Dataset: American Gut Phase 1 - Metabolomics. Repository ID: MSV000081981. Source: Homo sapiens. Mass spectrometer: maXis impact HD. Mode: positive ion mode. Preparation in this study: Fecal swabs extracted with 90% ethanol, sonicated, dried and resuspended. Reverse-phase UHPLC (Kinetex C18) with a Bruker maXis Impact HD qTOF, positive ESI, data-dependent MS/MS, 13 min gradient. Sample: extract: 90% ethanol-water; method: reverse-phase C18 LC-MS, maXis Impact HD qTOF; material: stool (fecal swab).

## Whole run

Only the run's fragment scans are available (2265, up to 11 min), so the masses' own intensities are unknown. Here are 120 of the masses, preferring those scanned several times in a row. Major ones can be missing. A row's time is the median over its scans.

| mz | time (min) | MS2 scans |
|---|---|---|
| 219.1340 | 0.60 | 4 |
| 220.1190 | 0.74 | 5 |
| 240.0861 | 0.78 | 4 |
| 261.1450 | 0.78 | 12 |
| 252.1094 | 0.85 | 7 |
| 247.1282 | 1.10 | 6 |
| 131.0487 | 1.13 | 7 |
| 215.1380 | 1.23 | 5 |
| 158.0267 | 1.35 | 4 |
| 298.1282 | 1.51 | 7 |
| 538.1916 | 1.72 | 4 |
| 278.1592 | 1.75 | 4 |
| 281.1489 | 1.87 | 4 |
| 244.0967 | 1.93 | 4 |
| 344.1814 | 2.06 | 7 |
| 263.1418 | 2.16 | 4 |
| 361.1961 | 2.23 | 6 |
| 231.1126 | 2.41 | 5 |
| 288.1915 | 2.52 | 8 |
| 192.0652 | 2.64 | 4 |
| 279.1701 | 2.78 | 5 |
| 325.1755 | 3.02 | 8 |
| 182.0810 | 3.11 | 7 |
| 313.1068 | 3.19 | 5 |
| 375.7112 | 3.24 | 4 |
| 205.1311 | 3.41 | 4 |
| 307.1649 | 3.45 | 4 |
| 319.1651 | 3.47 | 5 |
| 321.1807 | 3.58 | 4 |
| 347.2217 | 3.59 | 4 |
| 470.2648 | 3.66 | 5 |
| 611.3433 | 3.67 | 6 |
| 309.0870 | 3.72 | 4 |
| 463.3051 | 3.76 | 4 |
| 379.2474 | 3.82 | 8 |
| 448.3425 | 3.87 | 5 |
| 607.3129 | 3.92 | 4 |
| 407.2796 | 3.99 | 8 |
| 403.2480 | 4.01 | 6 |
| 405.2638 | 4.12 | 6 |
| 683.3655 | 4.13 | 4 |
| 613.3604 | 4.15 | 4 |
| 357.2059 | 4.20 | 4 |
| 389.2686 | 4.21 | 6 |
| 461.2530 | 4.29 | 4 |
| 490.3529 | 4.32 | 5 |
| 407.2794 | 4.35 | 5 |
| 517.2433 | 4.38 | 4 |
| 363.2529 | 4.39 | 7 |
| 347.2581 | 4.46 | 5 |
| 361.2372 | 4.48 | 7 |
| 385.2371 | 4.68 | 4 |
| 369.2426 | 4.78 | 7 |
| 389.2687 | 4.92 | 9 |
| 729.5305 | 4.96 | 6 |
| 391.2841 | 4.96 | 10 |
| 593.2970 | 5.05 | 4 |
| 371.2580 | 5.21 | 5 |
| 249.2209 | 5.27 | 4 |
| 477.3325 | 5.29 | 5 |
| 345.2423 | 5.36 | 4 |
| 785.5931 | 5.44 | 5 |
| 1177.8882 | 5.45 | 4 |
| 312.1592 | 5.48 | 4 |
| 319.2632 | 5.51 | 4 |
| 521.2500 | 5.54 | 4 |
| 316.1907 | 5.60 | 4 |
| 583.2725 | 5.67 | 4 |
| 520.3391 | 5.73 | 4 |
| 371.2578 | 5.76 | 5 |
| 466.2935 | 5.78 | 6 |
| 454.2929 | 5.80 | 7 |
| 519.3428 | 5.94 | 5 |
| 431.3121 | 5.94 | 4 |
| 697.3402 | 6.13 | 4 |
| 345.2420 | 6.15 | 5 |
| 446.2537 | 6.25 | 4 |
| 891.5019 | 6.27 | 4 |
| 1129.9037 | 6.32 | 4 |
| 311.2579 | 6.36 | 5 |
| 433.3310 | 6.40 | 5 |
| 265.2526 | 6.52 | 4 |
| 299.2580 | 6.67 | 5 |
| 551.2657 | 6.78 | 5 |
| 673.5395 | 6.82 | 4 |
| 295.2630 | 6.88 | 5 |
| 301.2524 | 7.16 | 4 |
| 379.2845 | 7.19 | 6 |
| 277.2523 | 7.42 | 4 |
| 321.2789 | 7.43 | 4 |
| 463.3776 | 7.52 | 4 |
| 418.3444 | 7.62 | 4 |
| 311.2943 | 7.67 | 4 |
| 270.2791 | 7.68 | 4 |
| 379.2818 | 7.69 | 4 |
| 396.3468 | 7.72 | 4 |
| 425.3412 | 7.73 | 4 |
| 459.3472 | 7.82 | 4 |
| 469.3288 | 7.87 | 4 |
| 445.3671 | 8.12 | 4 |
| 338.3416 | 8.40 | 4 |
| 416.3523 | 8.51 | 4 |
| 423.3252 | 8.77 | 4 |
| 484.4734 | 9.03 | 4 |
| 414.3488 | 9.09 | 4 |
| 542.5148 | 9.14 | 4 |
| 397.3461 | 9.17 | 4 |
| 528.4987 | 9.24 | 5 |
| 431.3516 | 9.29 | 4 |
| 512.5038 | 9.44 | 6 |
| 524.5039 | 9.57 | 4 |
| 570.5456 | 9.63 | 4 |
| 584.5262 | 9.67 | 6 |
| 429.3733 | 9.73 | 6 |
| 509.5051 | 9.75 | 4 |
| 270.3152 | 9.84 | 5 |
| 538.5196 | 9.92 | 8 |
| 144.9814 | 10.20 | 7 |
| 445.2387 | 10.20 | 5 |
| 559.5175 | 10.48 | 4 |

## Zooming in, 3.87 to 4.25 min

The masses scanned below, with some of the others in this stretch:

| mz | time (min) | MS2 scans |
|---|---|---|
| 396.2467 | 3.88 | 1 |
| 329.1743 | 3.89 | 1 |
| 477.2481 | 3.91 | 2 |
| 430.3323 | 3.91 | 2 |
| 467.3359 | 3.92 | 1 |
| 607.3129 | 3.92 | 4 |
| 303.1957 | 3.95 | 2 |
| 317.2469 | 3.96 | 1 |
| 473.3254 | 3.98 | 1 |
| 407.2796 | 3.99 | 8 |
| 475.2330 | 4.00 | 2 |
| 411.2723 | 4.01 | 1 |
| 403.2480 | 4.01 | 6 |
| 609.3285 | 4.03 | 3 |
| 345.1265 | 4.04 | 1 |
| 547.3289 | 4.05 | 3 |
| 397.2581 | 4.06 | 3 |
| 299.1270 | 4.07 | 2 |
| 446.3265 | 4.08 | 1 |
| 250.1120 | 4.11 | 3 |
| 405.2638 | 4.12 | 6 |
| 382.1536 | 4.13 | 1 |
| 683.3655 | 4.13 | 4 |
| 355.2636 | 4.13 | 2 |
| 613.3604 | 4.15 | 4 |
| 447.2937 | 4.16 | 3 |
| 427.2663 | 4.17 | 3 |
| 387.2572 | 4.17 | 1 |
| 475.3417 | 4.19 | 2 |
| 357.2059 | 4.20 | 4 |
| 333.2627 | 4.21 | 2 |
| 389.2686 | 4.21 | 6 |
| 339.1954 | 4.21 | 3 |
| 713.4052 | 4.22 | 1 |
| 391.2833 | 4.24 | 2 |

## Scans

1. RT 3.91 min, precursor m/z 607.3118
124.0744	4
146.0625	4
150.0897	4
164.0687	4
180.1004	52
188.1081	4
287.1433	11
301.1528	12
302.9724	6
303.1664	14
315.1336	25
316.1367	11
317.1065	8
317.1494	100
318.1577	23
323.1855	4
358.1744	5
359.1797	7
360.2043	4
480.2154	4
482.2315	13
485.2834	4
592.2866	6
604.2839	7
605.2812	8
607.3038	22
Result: Likely formula C33H42N4O7 ([M+H]+, ion C33H43N4O7+). Estimated probability 0.93. Likely class: Tetrapyrroles and derivatives.
Structure candidates for C33H42N4O7 [M+H]+, most likely first: C=CC1=C(C)C(Cc2[nH]c(Cc3[nH]c(C=C4NC(=O)C(C)C4CC)c(C)c3CCC(=O)O)c(CC(O)C(=O)O)c2C)NC1=O, p=0.08; C=CC1=C(C)C(Cc2[nH]c(Cc3[nH]c(C=C4NC(=O)C(C)C4CCO)c(C)c3CCC(=O)O)c(CCC(=O)O)c2C)NC1=O, p=0.04; C=CC1=C(C)C(Cc2[nH]c(Cc3[nH]c(C=C4NC(=O)C(C)C4C(C)O)c(C)c3CCC(=O)O)c(CCC(=O)O)c2C)NC1=O, p=0.04; CC=C1C(=O)NC(Cc2[nH]c(Cc3[nH]c(C=C4NC(=O)C(C)C4CC)c(C)c3CCC(=O)O)c(CCC(=O)O)c2C)C1=CO, p=0.03; something else, p=0.81
Peaks: 482.2315 C31H32NO4+; 480.2154 C31H30NO4+; 359.1797 C16H27N2O7+; 358.1744 C19H24N3O4+; 318.1577 C17H22N2O4+•; 317.1494 C17H21N2O4+; 317.1065 C23H13N2+; 315.1336 C17H19N2O4+; 303.1664 C12H23N4O5+; 301.1528 C17H21N2O3+; 287.1433 C21H19O+; 180.1004 C8H12N4O+•

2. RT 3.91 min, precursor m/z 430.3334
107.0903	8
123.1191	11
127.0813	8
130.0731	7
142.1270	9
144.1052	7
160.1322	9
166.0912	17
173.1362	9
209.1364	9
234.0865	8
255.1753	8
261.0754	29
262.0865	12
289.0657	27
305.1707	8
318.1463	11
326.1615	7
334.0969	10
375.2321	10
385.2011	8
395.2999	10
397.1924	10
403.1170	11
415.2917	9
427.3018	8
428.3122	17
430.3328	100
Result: Tentative composition C27H44NO3+. A better scan would help confirm this.

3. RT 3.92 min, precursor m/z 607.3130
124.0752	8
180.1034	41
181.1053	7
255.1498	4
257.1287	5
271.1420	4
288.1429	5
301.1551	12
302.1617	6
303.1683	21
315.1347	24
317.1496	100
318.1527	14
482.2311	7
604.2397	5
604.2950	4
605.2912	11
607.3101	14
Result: Likely formula C33H42N4O7 ([M+H]+, ion C33H43N4O7+). Estimated probability 0.94. Likely class: Tetrapyrroles and derivatives.
Structure candidates for C33H42N4O7 [M+H]+, most likely first: C=CC1=C(C)C(Cc2[nH]c(Cc3[nH]c(C=C4NC(=O)C(C)C4CC)c(C)c3CCC(=O)O)c(CC(O)C(=O)O)c2C)NC1=O, p=0.08; C=CC1=C(C)C(Cc2[nH]c(Cc3[nH]c(C=C4NC(=O)C(C)C4CCO)c(C)c3CCC(=O)O)c(CCC(=O)O)c2C)NC1=O, p=0.04; C=CC1=C(C)C(Cc2[nH]c(Cc3[nH]c(C=C4NC(=O)C(C)C4C(C)O)c(C)c3CCC(=O)O)c(CCC(=O)O)c2C)NC1=O, p=0.04; CC=C1C(=O)NC(Cc2[nH]c(Cc3[nH]c(C=C4NC(=O)C(C)C4CC)c(C)c3CCC(=O)O)c(CCC(=O)O)c2C)C1=CO, p=0.03; something else, p=0.81
Peaks: 607.3101 precursor; 482.2311 C31H32NO4+; 317.1496 C17H21N2O4+; 315.1347 C17H19N2O4+; 303.1683 C17H23N2O3+; 301.1551 C17H21N2O3+; 288.1429 C13H22NO6+; 257.1287 C15H17N2O2+; 255.1498 C16H19N2O+; 124.0752 C7H10NO+

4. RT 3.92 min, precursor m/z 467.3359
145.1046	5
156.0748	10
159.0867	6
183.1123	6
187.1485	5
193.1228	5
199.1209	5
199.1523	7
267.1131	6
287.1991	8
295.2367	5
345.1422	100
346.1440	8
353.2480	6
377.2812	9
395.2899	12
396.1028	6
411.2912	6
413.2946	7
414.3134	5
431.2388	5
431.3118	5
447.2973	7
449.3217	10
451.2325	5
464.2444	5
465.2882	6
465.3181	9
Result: Tentative composition C27H47O6+. Some main peaks are unassigned, so the spectrum may be mixed.

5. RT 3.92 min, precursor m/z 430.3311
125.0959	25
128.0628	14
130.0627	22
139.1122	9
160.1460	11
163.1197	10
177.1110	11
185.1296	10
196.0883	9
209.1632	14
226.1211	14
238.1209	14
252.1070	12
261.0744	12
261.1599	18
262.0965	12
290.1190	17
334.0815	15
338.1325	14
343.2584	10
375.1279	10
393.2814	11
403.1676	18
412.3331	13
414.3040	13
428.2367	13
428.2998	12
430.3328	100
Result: Tentative composition C27H44NO3+.

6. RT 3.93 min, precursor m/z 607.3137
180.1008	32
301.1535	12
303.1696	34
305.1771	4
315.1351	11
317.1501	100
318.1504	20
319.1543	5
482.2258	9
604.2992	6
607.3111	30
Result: Likely formula C33H42N4O7 ([M+H]+, ion C33H43N4O7+). Estimated probability 0.96. Likely class: Tetrapyrroles and derivatives.
Structure candidates for C33H42N4O7 [M+H]+, most likely first: C=CC1=C(C)C(Cc2[nH]c(Cc3[nH]c(C=C4NC(=O)C(C)C4CC)c(C)c3CCC(=O)O)c(CC(O)C(=O)O)c2C)NC1=O, p=0.08; C=CC1=C(C)C(Cc2[nH]c(Cc3[nH]c(C=C4NC(=O)C(C)C4CCO)c(C)c3CCC(=O)O)c(CCC(=O)O)c2C)NC1=O, p=0.04; C=CC1=C(C)C(Cc2[nH]c(Cc3[nH]c(C=C4NC(=O)C(C)C4C(C)O)c(C)c3CCC(=O)O)c(CCC(=O)O)c2C)NC1=O, p=0.04; CC=C1C(=O)NC(Cc2[nH]c(Cc3[nH]c(C=C4NC(=O)C(C)C4CC)c(C)c3CCC(=O)O)c(CCC(=O)O)c2C)C1=CO, p=0.03; something else, p=0.81
Peaks: 607.3111 precursor; 482.2258 C26H32N3O6+; 317.1501 C17H21N2O4+; 315.1351 C20H17N3O+•; 303.1696 C17H23N2O3+; 301.1535 C17H21N2O3+; 180.1008 C10H14NO2+

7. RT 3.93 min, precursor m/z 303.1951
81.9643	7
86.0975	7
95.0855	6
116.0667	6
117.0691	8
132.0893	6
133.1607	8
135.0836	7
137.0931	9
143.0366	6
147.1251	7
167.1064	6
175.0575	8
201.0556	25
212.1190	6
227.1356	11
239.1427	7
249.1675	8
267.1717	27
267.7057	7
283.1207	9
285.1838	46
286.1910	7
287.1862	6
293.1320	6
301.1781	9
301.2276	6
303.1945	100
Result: Losses from the precursor: H2O to 285.1838. By mass alone: 117.0691 C9H9+, 95.0855 C7H11+. No confident formula. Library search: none.

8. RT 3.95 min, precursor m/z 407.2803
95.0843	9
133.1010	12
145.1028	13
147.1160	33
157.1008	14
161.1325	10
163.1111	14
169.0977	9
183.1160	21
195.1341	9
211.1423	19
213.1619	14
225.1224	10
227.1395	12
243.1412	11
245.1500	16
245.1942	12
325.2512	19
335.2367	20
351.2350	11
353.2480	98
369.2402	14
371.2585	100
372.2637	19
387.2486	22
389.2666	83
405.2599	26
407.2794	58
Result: [M+H]+ of C24H38O5; a weak lead is 3-Dehydrocholic acid, CC(CCC(=O)O)C1CCC2C3C(O)CC4CC(=O)CCC4(C)C3CC(O)C12C or something close to it. Estimated probability 0.50. Likely class: Steroids and steroid derivatives.
Structure candidates for C24H38O5 [M+H]+, most likely first: 3-Dehydrocholic acid, CC(CCC(=O)O)C1CCC2C3C(O)CC4CC(=O)CCC4(C)C3CC(O)C12C, p=0.23; something else, p=0.77
Peaks: 407.2794 precursor; 389.2666 C24H37O4+ (H2O lost); 371.2585 C24H35O3+ (2 H2O lost); 353.2480 C24H33O2+ (3 H2O lost); 335.2367 C24H31O+; 325.2512 C23H33O+; 183.1160 C14H15+; 163.1111 C11H15O+; 161.1325 C12H17+; 157.1008 C12H13+; 147.1160 C11H15+; 133.1010 C10H13+; 95.0843 C7H11+

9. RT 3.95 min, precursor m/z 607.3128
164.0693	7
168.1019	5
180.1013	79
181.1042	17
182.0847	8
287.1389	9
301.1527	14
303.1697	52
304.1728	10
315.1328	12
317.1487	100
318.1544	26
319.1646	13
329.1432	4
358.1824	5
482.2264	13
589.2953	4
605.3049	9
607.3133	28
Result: Likely formula C33H42N4O7 ([M+H]+, ion C33H43N4O7+). Estimated probability 0.81.
Peaks: 607.3133 precursor; 482.2264 C26H32N3O6+; 319.1646 C17H23N2O4+; 317.1487 C17H21N2O4+; 315.1328 C17H19N2O4+; 303.1697 C17H23N2O3+; 301.1527 C17H21N2O3+; 287.1389 C16H19N2O3+; 180.1013 C10H14NO2+; 168.1019 C9H14NO2+

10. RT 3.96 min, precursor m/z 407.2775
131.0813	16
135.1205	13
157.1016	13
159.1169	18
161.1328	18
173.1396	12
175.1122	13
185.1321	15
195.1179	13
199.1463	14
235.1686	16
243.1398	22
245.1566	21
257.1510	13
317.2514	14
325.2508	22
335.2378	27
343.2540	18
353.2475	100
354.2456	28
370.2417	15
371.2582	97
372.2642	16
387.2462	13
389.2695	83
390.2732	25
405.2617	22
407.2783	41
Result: Likely formula C24H38O5 ([M+H]+, ion C24H39O5+).

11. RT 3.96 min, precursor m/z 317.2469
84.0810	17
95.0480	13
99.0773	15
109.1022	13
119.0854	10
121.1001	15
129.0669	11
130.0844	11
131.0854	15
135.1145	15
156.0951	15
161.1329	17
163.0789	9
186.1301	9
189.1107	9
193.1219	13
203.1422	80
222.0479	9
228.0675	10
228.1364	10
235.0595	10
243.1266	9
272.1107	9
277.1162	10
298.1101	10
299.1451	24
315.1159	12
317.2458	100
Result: By mass alone: 131.0854 C10H11+, 119.0854 C9H11+, 84.0810 C5H10N+. Possible markers: 84.0810 (lysine or pipecolate immonium). No confident formula. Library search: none.

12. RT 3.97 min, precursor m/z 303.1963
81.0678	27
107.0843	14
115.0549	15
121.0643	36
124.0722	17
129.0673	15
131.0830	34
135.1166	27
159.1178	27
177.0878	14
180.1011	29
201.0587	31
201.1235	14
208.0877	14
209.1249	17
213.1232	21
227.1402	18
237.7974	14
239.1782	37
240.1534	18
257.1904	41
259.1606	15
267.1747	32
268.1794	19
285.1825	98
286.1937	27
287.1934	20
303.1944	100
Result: Tentative composition C19H27O3+.

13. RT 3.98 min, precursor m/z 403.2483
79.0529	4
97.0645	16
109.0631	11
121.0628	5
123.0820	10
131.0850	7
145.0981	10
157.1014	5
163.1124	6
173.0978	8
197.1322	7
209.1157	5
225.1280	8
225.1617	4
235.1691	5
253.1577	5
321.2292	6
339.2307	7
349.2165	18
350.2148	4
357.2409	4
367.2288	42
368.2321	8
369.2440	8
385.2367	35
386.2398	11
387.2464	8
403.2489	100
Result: The ion is C24H35O5+. A better scan would help confirm this.

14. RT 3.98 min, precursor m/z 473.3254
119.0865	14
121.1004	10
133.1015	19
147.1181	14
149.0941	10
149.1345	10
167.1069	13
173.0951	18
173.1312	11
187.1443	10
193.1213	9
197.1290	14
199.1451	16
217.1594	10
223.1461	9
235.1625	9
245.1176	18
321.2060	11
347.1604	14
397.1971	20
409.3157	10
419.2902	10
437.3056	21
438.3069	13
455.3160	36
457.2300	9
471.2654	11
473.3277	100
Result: Tentative composition C29H45O5+.

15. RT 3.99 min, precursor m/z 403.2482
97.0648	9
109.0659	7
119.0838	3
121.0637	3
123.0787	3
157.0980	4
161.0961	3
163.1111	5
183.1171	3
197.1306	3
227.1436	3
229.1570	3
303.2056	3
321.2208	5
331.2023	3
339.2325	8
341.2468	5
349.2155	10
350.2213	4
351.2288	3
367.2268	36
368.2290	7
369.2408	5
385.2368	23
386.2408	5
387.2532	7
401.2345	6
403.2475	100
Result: Likely formula C24H34O5 ([M+H]+, ion C24H35O5+). Estimated probability 0.93. Likely class: Steroids and steroid derivatives.
Peaks: 403.2475 precursor; 385.2368 C24H33O4+ (H2O lost); 367.2268 C24H31O3+ (2 H2O lost); 349.2155 C24H29O2+ (3 H2O lost); 341.2468 C23H33O2+ (CH2O3 lost); 339.2325 C23H31O2+ (CH2O2 + H2O lost); 321.2208 C23H29O+; 227.1436 C16H19O+; 183.1171 C14H15+; 163.1111 C11H15O+; 161.0961 C11H13O+; 121.0637 C8H9O+; 97.0648 C6H9O+

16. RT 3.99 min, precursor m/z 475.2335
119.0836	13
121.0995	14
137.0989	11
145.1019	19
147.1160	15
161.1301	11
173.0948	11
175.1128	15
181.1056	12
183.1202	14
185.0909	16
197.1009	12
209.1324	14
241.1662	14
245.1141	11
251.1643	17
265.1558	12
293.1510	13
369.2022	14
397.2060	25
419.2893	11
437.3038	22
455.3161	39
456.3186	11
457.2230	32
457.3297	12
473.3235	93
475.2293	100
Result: Tentative composition C26H35O8+. A better scan would help confirm this. Some main peaks are unassigned, so the spectrum may be mixed.

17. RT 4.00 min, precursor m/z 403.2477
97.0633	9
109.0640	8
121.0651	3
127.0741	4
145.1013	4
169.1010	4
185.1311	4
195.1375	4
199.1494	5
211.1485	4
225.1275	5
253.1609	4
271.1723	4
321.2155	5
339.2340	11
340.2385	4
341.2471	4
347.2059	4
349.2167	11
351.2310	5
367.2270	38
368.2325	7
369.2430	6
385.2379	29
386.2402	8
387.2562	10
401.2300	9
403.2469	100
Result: Likely formula C24H34O5 ([M+H]+, ion C24H35O5+). Estimated probability 0.92. Likely class: Steroids and steroid derivatives.
Peaks: 403.2469 precursor; 385.2379 C24H33O4+ (H2O lost); 367.2270 C24H31O3+ (2 H2O lost); 349.2167 C24H29O2+ (3 H2O lost); 341.2471 C23H33O2+ (CH2O3 lost); 225.1275 C16H17O+; 211.1485 C16H19+; 195.1375 C12H19O2+; 185.1311 C14H17+; 169.1010 C13H13+; 145.1013 C11H13+; 127.0741 C7H11O2+; 121.0651 C8H9O+; 109.0640 C7H9O+

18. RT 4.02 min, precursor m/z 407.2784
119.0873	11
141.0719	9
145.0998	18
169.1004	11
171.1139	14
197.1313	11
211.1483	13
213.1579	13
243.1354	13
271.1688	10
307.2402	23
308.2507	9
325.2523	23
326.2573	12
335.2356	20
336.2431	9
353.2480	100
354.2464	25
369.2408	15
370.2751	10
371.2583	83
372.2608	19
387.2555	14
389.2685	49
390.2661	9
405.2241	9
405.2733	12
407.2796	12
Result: [M+H]+ of C24H38O5; best candidate, uncertain: 3-alpha-7-beta-12-keto, CC(CCC(=O)O)C1CCC2C3C(O)CC4CC(O)CCC4(C)C3CC(=O)C12C. Estimated probability 0.55. Likely class: Steroids and steroid derivatives.
Structure candidates for C24H38O5 [M+H]+, most likely first: 3-alpha-7-beta-12-keto, CC(CCC(=O)O)C1CCC2C3C(O)CC4CC(O)CCC4(C)C3CC(=O)C12C, p=0.55; 3alpha,12beta-Dihydroxy-11-oxo-5beta-cholan-24-oic Acid, CC(CCC(=O)O)C1CCC2C3CCC4CC(O)CCC4(C)C3C(=O)C(O)C12C, p=0.05; CC(CCC(=O)O)C1CC(=O)C2C3CCC4CC(O)CCC4(C)C3CC(O)C12C, p=0.04; something else, p=0.36
Peaks: 389.2685 C24H37O4+ (H2O lost); 371.2583 C24H35O3+ (2 H2O lost); 353.2480 C24H33O2+ (3 H2O lost); 335.2356 C24H31O+; 325.2523 C23H33O+; 307.2402 C23H31+; 211.1483 C16H19+; 197.1313 C15H17+; 169.1004 C13H13+

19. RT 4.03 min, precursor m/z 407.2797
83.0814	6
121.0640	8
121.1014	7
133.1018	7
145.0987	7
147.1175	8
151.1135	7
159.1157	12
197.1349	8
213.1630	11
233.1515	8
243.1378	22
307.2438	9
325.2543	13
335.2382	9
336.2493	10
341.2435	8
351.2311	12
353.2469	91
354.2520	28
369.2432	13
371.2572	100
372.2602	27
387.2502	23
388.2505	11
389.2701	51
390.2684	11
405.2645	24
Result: The ion is C24H39O5+. A better scan would help confirm this.

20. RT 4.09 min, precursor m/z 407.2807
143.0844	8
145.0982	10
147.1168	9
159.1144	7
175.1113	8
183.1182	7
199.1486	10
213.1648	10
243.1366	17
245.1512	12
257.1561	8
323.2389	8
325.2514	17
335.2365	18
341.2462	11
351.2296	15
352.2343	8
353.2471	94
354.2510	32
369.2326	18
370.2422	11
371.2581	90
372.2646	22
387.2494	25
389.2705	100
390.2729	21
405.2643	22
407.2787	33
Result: [M+H]+ of C24H38O5; best candidate, uncertain: 3-alpha-7-beta-12-keto, CC(CCC(=O)O)C1CCC2C3C(O)CC4CC(O)CCC4(C)C3CC(=O)C12C.

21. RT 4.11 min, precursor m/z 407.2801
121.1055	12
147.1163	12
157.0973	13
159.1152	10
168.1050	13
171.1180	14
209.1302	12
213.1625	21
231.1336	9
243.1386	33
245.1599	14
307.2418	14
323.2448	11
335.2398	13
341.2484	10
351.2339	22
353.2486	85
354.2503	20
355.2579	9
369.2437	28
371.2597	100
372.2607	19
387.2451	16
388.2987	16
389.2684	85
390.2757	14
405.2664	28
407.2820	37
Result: The ion is C24H39O5+. A better scan would help confirm this.

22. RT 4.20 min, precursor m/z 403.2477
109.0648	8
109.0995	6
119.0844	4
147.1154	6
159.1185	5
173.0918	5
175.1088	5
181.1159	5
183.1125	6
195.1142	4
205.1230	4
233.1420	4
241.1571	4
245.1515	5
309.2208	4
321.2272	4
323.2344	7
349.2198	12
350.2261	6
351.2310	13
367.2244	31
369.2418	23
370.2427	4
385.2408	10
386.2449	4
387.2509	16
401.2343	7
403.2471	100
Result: The ion is C24H35O5+.

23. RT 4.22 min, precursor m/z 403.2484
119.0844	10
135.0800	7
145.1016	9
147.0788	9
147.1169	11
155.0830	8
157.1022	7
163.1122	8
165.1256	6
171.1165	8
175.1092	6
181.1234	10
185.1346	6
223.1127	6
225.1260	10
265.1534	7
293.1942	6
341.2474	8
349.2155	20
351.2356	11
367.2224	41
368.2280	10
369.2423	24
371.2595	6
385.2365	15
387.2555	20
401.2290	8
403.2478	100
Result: Tentative composition C24H35O5+.

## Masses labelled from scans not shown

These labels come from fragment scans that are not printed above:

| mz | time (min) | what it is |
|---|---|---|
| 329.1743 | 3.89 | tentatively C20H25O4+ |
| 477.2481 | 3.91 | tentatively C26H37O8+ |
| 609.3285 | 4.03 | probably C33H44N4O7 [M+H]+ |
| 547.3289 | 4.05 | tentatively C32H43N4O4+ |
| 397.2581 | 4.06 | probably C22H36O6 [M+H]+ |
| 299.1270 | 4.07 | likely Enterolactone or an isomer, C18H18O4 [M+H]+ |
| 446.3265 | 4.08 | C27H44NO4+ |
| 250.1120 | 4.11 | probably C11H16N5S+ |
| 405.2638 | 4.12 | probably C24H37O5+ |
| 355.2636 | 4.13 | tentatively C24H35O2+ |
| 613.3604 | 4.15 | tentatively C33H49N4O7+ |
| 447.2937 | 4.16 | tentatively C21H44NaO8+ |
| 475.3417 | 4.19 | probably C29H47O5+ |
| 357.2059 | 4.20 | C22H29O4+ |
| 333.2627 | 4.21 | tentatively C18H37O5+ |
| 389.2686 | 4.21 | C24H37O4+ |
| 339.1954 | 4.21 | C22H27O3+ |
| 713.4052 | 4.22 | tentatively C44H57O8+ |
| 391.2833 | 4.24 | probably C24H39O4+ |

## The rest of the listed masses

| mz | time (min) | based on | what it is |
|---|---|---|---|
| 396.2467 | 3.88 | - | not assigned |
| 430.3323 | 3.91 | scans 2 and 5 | tentatively C27H44NO3+ |
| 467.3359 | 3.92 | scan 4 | tentatively C27H47O6+ (the spectrum may be mixed) |
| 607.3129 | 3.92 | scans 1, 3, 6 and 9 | probably C33H42N4O7 [M+H]+ |
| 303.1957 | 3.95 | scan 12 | tentatively C19H27O3+ |
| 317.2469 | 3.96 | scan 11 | not assigned |
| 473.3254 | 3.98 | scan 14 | tentatively C29H45O5+ |
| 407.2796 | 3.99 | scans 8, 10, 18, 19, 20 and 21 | tentatively 3-Dehydrocholic acid or an isomer, C24H38O5 [M+H]+ |
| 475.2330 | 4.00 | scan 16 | tentatively C26H35O8+ (the spectrum may be mixed) |
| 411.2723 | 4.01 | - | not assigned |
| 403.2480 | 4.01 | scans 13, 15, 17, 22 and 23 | probably C24H34O5 [M+H]+ |
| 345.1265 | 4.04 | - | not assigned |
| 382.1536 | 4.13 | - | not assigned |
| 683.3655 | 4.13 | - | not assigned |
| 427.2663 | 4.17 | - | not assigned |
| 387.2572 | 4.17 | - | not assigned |